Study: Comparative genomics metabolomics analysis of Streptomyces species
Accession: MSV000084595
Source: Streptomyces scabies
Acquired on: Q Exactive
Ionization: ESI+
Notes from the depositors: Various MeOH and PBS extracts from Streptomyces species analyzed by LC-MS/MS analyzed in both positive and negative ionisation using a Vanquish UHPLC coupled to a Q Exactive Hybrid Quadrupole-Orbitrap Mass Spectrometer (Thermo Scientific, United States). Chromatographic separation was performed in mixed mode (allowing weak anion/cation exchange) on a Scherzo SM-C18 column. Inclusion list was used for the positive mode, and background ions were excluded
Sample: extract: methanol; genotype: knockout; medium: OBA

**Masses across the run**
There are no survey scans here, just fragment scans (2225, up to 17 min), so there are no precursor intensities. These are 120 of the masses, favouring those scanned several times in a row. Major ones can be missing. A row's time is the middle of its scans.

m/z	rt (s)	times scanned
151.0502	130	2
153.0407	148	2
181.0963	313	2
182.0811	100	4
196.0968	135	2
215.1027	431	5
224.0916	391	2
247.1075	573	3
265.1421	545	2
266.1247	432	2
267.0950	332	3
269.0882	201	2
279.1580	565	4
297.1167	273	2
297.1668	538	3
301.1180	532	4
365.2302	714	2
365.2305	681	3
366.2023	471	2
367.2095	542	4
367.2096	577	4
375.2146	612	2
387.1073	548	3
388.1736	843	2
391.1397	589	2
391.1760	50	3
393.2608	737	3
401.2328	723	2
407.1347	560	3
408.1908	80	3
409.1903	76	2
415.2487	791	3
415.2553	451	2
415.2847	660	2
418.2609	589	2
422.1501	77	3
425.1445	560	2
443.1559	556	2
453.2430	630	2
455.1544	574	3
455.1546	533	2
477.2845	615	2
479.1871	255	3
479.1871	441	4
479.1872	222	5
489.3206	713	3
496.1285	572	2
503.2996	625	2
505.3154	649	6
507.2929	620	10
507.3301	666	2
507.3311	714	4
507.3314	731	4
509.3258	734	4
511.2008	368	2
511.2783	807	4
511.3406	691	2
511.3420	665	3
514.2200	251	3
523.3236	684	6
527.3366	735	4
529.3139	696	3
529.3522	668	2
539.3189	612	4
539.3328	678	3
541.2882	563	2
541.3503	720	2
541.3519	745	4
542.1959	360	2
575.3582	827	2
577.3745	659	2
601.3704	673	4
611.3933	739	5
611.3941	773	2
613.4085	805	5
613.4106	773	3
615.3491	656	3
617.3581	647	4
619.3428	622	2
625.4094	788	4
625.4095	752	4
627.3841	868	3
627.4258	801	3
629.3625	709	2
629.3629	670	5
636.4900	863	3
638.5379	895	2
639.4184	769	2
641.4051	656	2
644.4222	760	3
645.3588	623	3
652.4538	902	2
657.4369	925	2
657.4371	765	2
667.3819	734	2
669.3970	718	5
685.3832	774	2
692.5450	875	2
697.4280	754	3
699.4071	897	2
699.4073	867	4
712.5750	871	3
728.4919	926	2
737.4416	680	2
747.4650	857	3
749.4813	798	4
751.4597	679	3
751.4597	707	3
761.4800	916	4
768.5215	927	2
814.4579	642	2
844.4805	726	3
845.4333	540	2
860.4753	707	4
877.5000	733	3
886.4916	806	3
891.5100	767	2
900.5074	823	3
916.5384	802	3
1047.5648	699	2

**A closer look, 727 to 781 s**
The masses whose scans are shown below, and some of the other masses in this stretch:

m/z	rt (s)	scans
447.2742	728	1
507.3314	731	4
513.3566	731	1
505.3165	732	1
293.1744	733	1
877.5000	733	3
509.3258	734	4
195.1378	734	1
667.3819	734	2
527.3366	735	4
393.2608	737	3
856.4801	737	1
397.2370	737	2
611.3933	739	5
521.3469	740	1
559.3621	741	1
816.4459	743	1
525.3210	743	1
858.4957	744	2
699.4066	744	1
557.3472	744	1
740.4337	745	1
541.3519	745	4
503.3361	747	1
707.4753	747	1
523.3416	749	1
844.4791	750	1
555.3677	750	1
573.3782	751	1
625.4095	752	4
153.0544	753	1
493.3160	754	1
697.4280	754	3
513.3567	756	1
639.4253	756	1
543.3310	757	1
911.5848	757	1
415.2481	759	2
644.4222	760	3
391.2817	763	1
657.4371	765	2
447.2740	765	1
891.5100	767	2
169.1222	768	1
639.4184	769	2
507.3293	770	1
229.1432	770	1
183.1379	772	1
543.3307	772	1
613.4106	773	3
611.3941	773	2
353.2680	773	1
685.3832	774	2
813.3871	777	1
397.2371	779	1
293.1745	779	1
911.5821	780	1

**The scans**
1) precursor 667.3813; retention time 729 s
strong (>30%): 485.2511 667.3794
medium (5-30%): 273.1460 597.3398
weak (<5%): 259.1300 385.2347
Likely formula C37H56O9 ([M+Na]+, ion C37H56NaO9+). (p = 0.97).
Peak formulas, by exact mass: 259.1300 C14H20NaO3+ | 273.1460 C15H22NaO3+ | 485.2511 C26H38NaO7+ | 597.3398 C33H50NaO8+ (C4H6O lost) | 667.3794 C37H56NaO9+ precursor

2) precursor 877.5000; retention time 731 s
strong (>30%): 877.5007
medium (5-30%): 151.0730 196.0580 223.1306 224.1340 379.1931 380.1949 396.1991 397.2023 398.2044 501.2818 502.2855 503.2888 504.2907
No annotation.

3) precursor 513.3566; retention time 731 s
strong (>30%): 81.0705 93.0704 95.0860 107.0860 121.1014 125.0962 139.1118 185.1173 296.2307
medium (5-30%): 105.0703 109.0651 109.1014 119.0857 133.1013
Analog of Enoxolone (CC1(C(=O)O)CCC2(C)CCC3(C)C(=C2C1)CC(=O)C1C2(C)CCC(O)C(C)(C)C2CCC13C); mass difference +42.0106, +C2H2O. (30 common, 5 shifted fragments) Ion C32H49O5+, neutral C32H48O5. The link is tentative.
Peak formulas, by exact mass: 81.0705 C6H9+ | 93.0704 C7H9+ | 95.0860 C7H11+ | 105.0703 C8H9+ | 107.0860 C8H11+ | 109.0651 C7H9O+ | 109.1014 C8H13+ | 119.0857 C9H11+ | 121.1014 C9H13+ | 125.0962 C8H13O+ | 133.1013 C10H13+

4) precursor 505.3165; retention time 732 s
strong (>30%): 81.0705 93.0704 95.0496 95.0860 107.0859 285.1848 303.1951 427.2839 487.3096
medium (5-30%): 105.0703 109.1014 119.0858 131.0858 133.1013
Best ion formula, uncertain: C29H45O7+. (p = 0.56).
Peak formulas, by exact mass: 81.0705 C6H9+ | 93.0704 C7H9+ | 95.0496 C6H7O+ | 95.0860 C7H11+ | 105.0703 C8H9+ | 107.0859 C8H11+ | 109.1014 C8H13+ | 119.0858 C9H11+ | 131.0858 C10H11+ | 133.1013 C10H13+ | 285.1848 C19H25O2+ | 303.1951 C19H27O3+ | 427.2839 C27H39O4+ (C2H6O3 lost)

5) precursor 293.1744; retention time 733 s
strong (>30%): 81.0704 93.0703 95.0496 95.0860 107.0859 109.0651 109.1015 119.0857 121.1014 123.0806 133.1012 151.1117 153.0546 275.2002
Composition C17H25O4+; not identified further. (p = 0.99).
Peak formulas, by exact mass: 81.0704 C6H9+ | 93.0703 C7H9+ | 95.0496 C6H7O+ | 95.0860 C7H11+ | 107.0859 C8H11+ | 109.0651 C7H9O+ | 109.1015 C8H13+ | 119.0857 C9H11+ | 121.1014 C9H13+ | 123.0806 C8H11O+ | 133.1012 C10H13+ | 151.1117 C10H15O+ | 153.0546 C8H9O3+

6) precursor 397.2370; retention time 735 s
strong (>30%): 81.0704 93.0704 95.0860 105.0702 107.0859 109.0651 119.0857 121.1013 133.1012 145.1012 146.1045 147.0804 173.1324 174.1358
Best ion formula, uncertain: C25H33O4+. (p = 0.80).
Peak formulas, by exact mass: 81.0704 C6H9+ | 93.0704 C7H9+ | 95.0860 C7H11+ | 105.0702 C8H9+ | 107.0859 C8H11+ | 109.0651 C7H9O+ | 119.0857 C9H11+ | 121.1013 C9H13+ | 133.1012 C10H13+ | 145.1012 C11H13+ | 147.0804 C10H11O+ | 173.1324 C13H17+
Possible structures for C25H32O4 [M+H]+ (probability): CC(C=CC=C(C)CCCc1ccoc1)=CCCC(C)C=C1OC(=O)C(C)=C1O (13%) | CC(=CC1C=C(C)C2CCC(C)C2C12OC(O)=C(C)C2=O)CCCc1ccoc1 (9%) | CC(=CC=CC1(C)CCCc2ccoc21)CCCC(C)C=C1OC(=O)C(C)=C1O (4%) | not listed (74%)

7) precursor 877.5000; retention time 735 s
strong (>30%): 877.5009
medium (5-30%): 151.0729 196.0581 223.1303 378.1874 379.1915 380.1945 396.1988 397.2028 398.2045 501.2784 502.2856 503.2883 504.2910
Unknown.

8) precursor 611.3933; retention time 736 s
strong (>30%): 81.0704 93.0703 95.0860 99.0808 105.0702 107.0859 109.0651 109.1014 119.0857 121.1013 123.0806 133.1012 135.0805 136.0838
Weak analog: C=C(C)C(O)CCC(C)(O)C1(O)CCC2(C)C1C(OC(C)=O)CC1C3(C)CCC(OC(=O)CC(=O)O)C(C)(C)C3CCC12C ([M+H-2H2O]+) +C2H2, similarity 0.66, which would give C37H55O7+. Ranked ion formulas (unconfirmed): C37H55O7+, score 0.58. The first would be C37H54O7 as [M+H]+. If C37H55O7+: fragments: 135.0805 C9H11O+, 133.1012 C10H13+, 123.0806 C8H11O+, 121.1013 C9H13+, 119.0857 C9H11+, 109.1014 C8H13+, 109.0651 C7H9O+, 107.0859 C8H11+, 105.0702 C8H9+, 99.0808 C6H11O+, 95.0860 C7H11+, 93.0703 C7H9+, 81.0704 C6H9+.

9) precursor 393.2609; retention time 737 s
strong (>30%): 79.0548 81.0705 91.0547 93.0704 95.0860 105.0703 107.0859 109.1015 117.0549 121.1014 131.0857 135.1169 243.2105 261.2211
Small ions: 135.1169 C10H15+, 131.0857 C10H11+, 121.1014 C9H13+, 117.0549 C5H9O3+, 109.1015 C8H13+, 107.0859 C8H11+, 105.0703 C8H9+, 95.0860 C7H11+, 93.0704 C7H9+, 91.0547 C7H7+, 81.0705 C6H9+, 79.0548 C6H7+. Commonly read as 91.0547 (benzyl or tropylium), though other structures fit.

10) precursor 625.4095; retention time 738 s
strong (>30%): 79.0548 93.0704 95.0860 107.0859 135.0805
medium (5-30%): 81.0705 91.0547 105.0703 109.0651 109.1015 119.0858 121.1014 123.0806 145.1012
Ranked ion formulas (unconfirmed): C38H57O7+, score 0.76. The first would be C38H56O7 as [M+H]+. If C38H57O7+: fragment formulas: 145.1012 C11H13+, 135.0805 C9H11O+, 123.0806 C8H11O+, 121.1014 C9H13+, 119.0858 C9H11+, 109.1015 C8H13+, 109.0651 C7H9O+, 107.0859 C8H11+, 105.0703 C8H9+, 95.0860 C7H11+, 93.0704 C7H9+, 91.0547 C7H7+, 81.0705 C6H9+, 79.0548 C6H7+.

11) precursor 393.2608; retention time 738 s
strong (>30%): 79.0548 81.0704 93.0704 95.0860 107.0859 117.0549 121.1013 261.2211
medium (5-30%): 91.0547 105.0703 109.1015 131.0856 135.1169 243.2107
Best ion formula, uncertain: C21H38NaO5+. This ion alone may not settle the call. (p = 0.60).
Peak formulas, by exact mass: 79.0548 C6H7+ | 81.0704 C6H9+ | 91.0547 C7H7+ | 93.0704 C7H9+ | 95.0860 C7H11+ | 105.0703 C8H9+ | 107.0859 C8H11+ | 109.1015 C8H13+ | 117.0549 C5H9O3+ | 121.1013 C9H13+ | 131.0856 C10H11+ | 135.1169 C10H15+ | 243.2107 C18H27+ | 261.2211 C18H29O+

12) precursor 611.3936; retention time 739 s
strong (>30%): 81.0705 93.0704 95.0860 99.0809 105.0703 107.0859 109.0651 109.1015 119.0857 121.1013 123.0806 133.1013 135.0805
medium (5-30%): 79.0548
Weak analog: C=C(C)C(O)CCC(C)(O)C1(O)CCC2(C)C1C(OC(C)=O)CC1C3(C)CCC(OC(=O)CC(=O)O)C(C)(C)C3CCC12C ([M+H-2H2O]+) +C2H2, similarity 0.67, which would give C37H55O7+. Ranked ion formulas (unconfirmed): C37H55O7+, score 0.75. The first would be C37H54O7 as [M+H]+. If C37H55O7+: assigned ions: 135.0805 C9H11O+, 133.1013 C10H13+, 123.0806 C8H11O+, 121.1013 C9H13+, 119.0857 C9H11+, 109.1015 C8H13+, 109.0651 C7H9O+, 107.0859 C8H11+, 105.0703 C8H9+, 99.0809 C6H11O+, 95.0860 C7H11+, 93.0704 C7H9+, 81.0705 C6H9+, 79.0548 C6H7+.

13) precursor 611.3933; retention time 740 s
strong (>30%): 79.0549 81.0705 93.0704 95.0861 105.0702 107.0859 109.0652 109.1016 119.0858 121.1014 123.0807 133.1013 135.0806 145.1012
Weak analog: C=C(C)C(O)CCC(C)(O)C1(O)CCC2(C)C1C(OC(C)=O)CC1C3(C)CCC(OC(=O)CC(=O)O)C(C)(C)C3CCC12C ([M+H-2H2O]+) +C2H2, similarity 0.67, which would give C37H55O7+. Ranked ion formulas (unconfirmed): C37H55O7+, score 0.73. The first would be C37H54O7 as [M+H]+. If C37H55O7+: assigned ions: 145.1012 C11H13+, 135.0806 C9H11O+, 133.1013 C10H13+, 123.0807 C8H11O+, 121.1014 C9H13+, 119.0858 C9H11+, 109.1016 C8H13+, 109.0652 C7H9O+, 107.0859 C8H11+, 105.0702 C8H9+, 95.0861 C7H11+, 93.0704 C7H9+, 81.0705 C6H9+, 79.0549 C6H7+.

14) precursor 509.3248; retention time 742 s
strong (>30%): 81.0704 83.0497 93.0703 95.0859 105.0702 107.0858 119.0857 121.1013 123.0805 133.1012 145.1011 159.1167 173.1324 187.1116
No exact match. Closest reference: Alisol F 24-acetate, CC(=O)OC(C1CC(C)C2=C3CC(O)C4C5(C)CCC(=O)C(C)(C)C5CCC4(C)C3(C)CC2O1)C(C)(C)O ([M+H-H2O]+ 513.3575), shifted by -4.0313 (-H4). 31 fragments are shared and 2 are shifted. Ion formula C32H45O5+. The scaffold is a hypothesis.
Peak formulas, by exact mass: 81.0704 C6H9+ | 83.0497 C5H7O+ | 93.0703 C7H9+ | 95.0859 C7H11+ | 105.0702 C8H9+ | 107.0858 C8H11+ | 119.0857 C9H11+ | 121.1013 C9H13+ | 123.0805 C8H11O+ | 133.1012 C10H13+ | 145.1011 C11H13+ | 159.1167 C12H15+ | 173.1324 C13H17+

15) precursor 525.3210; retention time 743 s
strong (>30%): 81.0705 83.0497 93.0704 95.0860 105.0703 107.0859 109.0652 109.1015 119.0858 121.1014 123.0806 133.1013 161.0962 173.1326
Best ion formula, uncertain: C32H45O6+. (p = 0.61).
Peak formulas, by exact mass: 81.0705 C6H9+ | 83.0497 C5H7O+ | 93.0704 C7H9+ | 95.0860 C7H11+ | 105.0703 C8H9+ | 107.0859 C8H11+ | 109.0652 C7H9O+ | 109.1015 C8H13+ | 119.0858 C9H11+ | 121.1014 C9H13+ | 123.0806 C8H11O+ | 133.1013 C10H13+ | 161.0962 C11H13O+ | 173.1326 C13H17+

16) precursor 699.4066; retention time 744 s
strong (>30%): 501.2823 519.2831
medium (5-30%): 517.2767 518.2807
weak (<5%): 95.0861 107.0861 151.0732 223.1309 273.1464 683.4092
Likely formula C38H60O10 ([M+Na]+, ion C38H60NaO10+). (p = 0.87).
Peak formulas, by exact mass: 501.2823 C27H42NaO7+ | 517.2767 C27H42NaO8+

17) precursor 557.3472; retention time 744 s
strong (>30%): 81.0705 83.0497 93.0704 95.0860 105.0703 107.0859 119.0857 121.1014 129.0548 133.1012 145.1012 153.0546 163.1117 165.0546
Level 3: related to the [M+H]+ ion of Enoxolone, CC1(C(=O)O)CCC2(C)CCC3(C)C(=C2C1)CC(=O)C1C2(C)CCC(O)C(C)(C)C2CCC13C, with +C3H2O3 (+86.0004 Da). 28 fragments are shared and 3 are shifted. Formula C33H48O7, [M+H]+. Treat the relationship as a lead only.
Peak formulas, by exact mass: 81.0705 C6H9+ | 83.0497 C5H7O+ | 93.0704 C7H9+ | 95.0860 C7H11+ | 105.0703 C8H9+ | 107.0859 C8H11+ | 119.0857 C9H11+ | 121.1014 C9H13+ | 133.1012 C10H13+ | 145.1012 C11H13+ | 153.0546 C8H9O3+ | 165.0546 C9H9O3+

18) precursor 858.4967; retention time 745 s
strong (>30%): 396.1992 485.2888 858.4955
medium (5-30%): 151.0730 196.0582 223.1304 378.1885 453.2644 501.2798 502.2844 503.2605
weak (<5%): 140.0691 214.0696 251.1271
Likely formula C45H73NO13 ([M+Na]+, ion C45H73NNaO13+). (p = 0.97). Likely class: Macrolides and analogues.
Peak formulas, by exact mass: 140.0691 C5H11NNaO2+ | 151.0730 C7H12NaO2+ | 196.0582 C7H11NNaO4+ | 214.0696 C7H13NNaO5+ | 223.1304 C11H20NaO3+ | 378.1885 C18H29NNaO6+ | 396.1992 C18H31NNaO7+ | 453.2644 C28H37O5+ | 485.2888 C27H42NaO6+ | 858.4955 C45H73NNaO13+ precursor
Possible structures for C45H73NO13 [M+Na]+ (probability): CC=CC1OC(O)(C(C)C(O)C(C)C2OC(=O)C(OC)=CC(C)=CC(C)C(O)C(CC)CC(C)CC(C)=CC=CC2O)CC(OC2CC(O)C(OC(N)=O)C(C)O2)C1C (in silico) (15%) | CC=CC1OC(C(C)C(O)C(C)C2OC(=O)C(OC)=CC(C)=CC(C)C(O)C(C)C(O)C(C)CC(C)=CC=CC2OC)CC(OC2CC(O)C(OC(N)=O)C(C)O2)C1C (7%) | not listed (78%)

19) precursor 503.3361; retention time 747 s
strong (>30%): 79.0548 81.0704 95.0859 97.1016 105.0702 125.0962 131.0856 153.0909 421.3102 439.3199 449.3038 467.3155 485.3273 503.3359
Composition C30H47O6+; not identified further. (p = 0.97).
Peak formulas, by exact mass: 79.0548 C6H7+ | 81.0704 C6H9+ | 95.0859 C7H11+ | 97.1016 C7H13+ | 105.0702 C8H9+ | 125.0962 C8H13O+ | 131.0856 C10H11+ | 153.0909 C9H13O2+ | 421.3102 C29H41O2+ | 439.3199 C29H43O3+ (CH2O2 + H2O lost) | 467.3155 C30H43O4+ (2 H2O lost) | 485.3273 C30H45O5+ (H2O lost) | 503.3359 C30H47O6+ precursor

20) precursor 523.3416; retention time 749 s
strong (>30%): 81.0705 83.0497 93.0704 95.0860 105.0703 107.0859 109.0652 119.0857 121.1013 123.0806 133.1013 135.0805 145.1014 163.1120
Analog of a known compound (C#CCOC(=O)C1(C)CCC2(C)CCC3(C)C(=C2C1)CC(=O)C1C2(C)CCC(OC(C)=O)C(C)(C)C2CCC13C); mass difference -28.0313, -C2H4. 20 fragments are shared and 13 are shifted. Ion C33H47O5+, neutral C33H46O5. The formula is firmer than the structure.
Peak formulas, by exact mass: 81.0705 C6H9+ | 83.0497 C5H7O+ | 93.0704 C7H9+ | 95.0860 C7H11+ | 105.0703 C8H9+ | 107.0859 C8H11+ | 109.0652 C7H9O+ | 119.0857 C9H11+ | 121.1013 C9H13+ | 123.0806 C8H11O+ | 133.1013 C10H13+ | 135.0805 C9H11O+ | 145.1014 C11H13+

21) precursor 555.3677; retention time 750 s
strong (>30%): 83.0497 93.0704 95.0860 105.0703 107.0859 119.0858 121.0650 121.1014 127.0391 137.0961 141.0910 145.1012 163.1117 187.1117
Composition C34H51O6+; not identified further. (p = 0.96).
Peak formulas, by exact mass: 83.0497 C5H7O+ | 93.0704 C7H9+ | 95.0860 C7H11+ | 105.0703 C8H9+ | 107.0859 C8H11+ | 119.0858 C9H11+ | 121.0650 C8H9O+ | 121.1014 C9H13+ | 127.0391 C6H7O3+ | 137.0961 C9H13O+ | 141.0910 C8H13O2+ | 145.1012 C11H13+ | 163.1117 C11H15O+ | 187.1117 C13H15O+

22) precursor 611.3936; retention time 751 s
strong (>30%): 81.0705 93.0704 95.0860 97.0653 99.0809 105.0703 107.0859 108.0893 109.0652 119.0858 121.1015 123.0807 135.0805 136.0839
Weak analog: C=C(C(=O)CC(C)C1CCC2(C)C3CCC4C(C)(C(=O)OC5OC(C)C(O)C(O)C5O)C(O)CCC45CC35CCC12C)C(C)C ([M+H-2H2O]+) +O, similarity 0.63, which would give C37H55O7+. Ranked ion formulas (unconfirmed): C37H55O7+, score 0.73. The first would be C37H54O7 as [M+H]+. If C37H55O7+: fragment formulas: 135.0805 C9H11O+, 123.0807 C8H11O+, 121.1015 C9H13+, 119.0858 C9H11+, 109.0652 C7H9O+, 107.0859 C8H11+, 105.0703 C8H9+, 99.0809 C6H11O+, 97.0653 C6H9O+, 95.0860 C7H11+, 93.0704 C7H9+, 81.0705 C6H9+.

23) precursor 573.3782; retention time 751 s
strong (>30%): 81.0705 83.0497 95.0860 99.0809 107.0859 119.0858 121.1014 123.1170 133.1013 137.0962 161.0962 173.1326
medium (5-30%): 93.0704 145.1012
Level 3: related to the [M+H]+ ion of carbenoxolone, CC1(C(=O)O)CCC2(C)CCC3(C)C(=CC(=O)C4C5(C)CCC(OC(=O)CCC(=O)O)C(C)(C)C5CCC43C)C2C1, with +H2 (+2.0157 Da). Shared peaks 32, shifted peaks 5. Ion C34H53O7+, neutral C34H52O7. The link is tentative.
Peak formulas, by exact mass: 81.0705 C6H9+ | 83.0497 C5H7O+ | 93.0704 C7H9+ | 95.0860 C7H11+ | 107.0859 C8H11+ | 119.0858 C9H11+ | 121.1014 C9H13+ | 123.1170 C9H15+ | 133.1013 C10H13+ | 137.0962 C9H13O+ | 145.1012 C11H13+ | 161.0962 C11H13O+ | 173.1326 C13H17+

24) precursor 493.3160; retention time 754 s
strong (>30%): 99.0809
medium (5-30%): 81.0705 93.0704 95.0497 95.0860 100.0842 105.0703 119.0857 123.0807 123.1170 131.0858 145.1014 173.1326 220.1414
Best ion formula, uncertain: C28H45O7+. (p = 0.82).
Peak formulas, by exact mass: 81.0705 C6H9+ | 93.0704 C7H9+ | 95.0497 C6H7O+ | 95.0860 C7H11+ | 99.0809 C6H11O+ | 105.0703 C8H9+ | 119.0857 C9H11+ | 123.0807 C8H11O+ | 123.1170 C9H15+ | 131.0858 C10H11+ | 145.1014 C11H13+ | 173.1326 C13H17+

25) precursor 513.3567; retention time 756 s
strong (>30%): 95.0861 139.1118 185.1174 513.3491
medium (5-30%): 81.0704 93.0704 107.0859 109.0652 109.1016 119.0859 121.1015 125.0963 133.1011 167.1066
Composition C32H49O5+; not identified further. (p = 0.99). Likely class: Prenol lipids.
Peak formulas, by exact mass: 81.0704 C6H9+ | 93.0704 C7H9+ | 95.0861 C7H11+ | 107.0859 C8H11+ | 109.0652 C7H9O+ | 109.1016 C8H13+ | 119.0859 C9H11+ | 121.1015 C9H13+ | 125.0963 C8H13O+ | 133.1011 C10H13+ | 139.1118 C9H15O+ | 167.1066 C10H15O2+ | 185.1174 C10H17O3+

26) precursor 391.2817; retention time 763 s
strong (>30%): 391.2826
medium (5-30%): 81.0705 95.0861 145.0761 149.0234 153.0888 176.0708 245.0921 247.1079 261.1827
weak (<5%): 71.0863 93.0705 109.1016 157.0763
Small ions: 157.0763 C10H9N2+, 145.0761 C9H9N2+, 109.1016 C8H13+, 95.0861 C7H11+.

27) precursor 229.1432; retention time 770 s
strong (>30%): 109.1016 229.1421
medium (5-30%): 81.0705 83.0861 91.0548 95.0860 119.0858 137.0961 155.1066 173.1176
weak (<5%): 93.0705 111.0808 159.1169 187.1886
Likely formula C12H20O4 ([M+H]+, ion C12H21O4+). (p = 0.91).
Peak formulas, by exact mass: 81.0705 C6H9+ | 83.0861 C6H11+ | 91.0548 C7H7+ | 93.0705 C7H9+ | 95.0860 C7H11+ | 109.1016 C8H13+ | 111.0808 C7H11O+ | 119.0858 C9H11+ | 137.0961 C9H13O+ (C3H8O3 lost) | 155.1066 C9H15O2+ (C3H6O2 lost) | 173.1176 C9H17O3+ (C3H4O lost) | 229.1421 C12H21O4+ precursor

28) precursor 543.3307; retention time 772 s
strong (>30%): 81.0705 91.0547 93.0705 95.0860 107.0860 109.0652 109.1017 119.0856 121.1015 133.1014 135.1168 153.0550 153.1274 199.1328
Likely formula C32H46O7 ([M+H]+, ion C32H47O7+). (p = 0.78).
Peak formulas, by exact mass: 81.0705 C6H9+ | 91.0547 C7H7+ | 93.0705 C7H9+ | 95.0860 C7H11+ | 107.0860 C8H11+ | 109.0652 C7H9O+ | 109.1017 C8H13+ | 119.0856 C9H11+ | 121.1015 C9H13+ | 133.1014 C10H13+ | 135.1168 C10H15+ | 153.0550 C8H9O3+ | 153.1274 C10H17O+ | 199.1328 C11H19O3+

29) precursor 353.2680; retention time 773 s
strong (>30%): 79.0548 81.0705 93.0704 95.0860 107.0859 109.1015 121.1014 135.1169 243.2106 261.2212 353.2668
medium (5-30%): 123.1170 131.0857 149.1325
[M+H]+ of MG 18:3, C21H36O4; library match, given at the level the spectrum supports. Belongs to monoacylglycerol.
Peak formulas, by exact mass: 79.0548 C6H7+ | 81.0705 C6H9+ | 93.0704 C7H9+ | 95.0860 C7H11+ | 107.0859 C8H11+ | 109.1015 C8H13+ | 121.1014 C9H13+ | 123.1170 C9H15+ | 131.0857 C10H11+ | 135.1169 C10H15+ | 149.1325 C11H17+ | 243.2106 C18H27+ | 261.2212 C18H29O+ (C3H8O3 lost) | 353.2668 C21H37O4+ precursor

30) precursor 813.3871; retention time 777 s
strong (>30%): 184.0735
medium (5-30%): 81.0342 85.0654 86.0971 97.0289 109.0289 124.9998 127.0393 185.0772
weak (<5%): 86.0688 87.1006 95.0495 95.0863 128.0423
Small ions: 127.0393 C6H7O3+, 109.0289 C6H5O2+, 97.0289 C5H5O2+, 85.0654 C5H9O+.

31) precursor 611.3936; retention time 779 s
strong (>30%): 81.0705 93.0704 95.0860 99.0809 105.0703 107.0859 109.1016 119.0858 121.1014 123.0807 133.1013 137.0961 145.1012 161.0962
Ranked ion formulas (unconfirmed): C37H55O7+, score 0.84. The first would be C37H54O7 as [M+H]+. If C37H55O7+: peaks explained: 161.0962 C11H13O+, 145.1012 C11H13+, 137.0961 C9H13O+, 133.1013 C10H13+, 123.0807 C8H11O+, 121.1014 C9H13+, 119.0858 C9H11+, 109.1016 C8H13+, 107.0859 C8H11+, 105.0703 C8H9+, 99.0809 C6H11O+, 95.0860 C7H11+, 93.0704 C7H9+, 81.0705 C6H9+.

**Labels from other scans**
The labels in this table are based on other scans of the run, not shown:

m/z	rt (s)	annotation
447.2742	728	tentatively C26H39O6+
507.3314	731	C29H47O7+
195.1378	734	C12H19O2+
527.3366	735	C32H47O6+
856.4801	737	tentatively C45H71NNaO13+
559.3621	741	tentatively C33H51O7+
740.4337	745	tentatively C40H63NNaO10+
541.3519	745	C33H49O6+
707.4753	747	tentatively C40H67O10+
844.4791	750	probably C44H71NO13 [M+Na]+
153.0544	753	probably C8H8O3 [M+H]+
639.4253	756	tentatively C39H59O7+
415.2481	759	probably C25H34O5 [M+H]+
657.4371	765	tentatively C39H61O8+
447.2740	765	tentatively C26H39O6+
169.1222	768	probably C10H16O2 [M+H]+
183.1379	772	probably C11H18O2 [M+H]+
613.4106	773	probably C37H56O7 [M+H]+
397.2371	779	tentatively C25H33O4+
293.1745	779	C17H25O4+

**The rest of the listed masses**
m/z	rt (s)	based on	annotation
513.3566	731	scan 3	C32H49O5+
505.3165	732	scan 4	tentatively C29H45O7+
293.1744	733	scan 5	C17H25O4+
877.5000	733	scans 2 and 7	no label
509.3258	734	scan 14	C32H45O5+
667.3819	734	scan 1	probably C37H56O9 [M+Na]+
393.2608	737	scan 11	tentatively C21H38NaO5+
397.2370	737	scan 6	tentatively C25H33O4+
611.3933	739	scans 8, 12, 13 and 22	no label
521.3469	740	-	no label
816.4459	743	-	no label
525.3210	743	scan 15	tentatively C32H45O6+
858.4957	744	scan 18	probably C45H73NO13 [M+Na]+
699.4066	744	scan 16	probably C38H60O10 [M+Na]+
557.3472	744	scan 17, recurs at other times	probably C33H48O7 [M+H]+ (perhaps background, or a peak's tail)
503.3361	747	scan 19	C30H47O6+
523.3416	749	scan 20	C33H47O5+
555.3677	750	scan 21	C34H51O6+
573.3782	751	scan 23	probably C34H52O7 [M+H]+
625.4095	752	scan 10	no label
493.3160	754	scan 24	tentatively C28H45O7+
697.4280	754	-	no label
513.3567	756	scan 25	C32H49O5+
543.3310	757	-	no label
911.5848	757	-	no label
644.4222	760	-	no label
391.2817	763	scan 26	no label
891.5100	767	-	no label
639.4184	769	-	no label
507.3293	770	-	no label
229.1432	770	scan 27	probably C12H20O4 [M+H]+
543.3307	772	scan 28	probably C32H46O7 [M+H]+
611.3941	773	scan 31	no label
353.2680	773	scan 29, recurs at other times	putatively MG 18:3, C21H36O4 [M+H]+ (perhaps background, or a peak's tail)
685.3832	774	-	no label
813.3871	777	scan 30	no label
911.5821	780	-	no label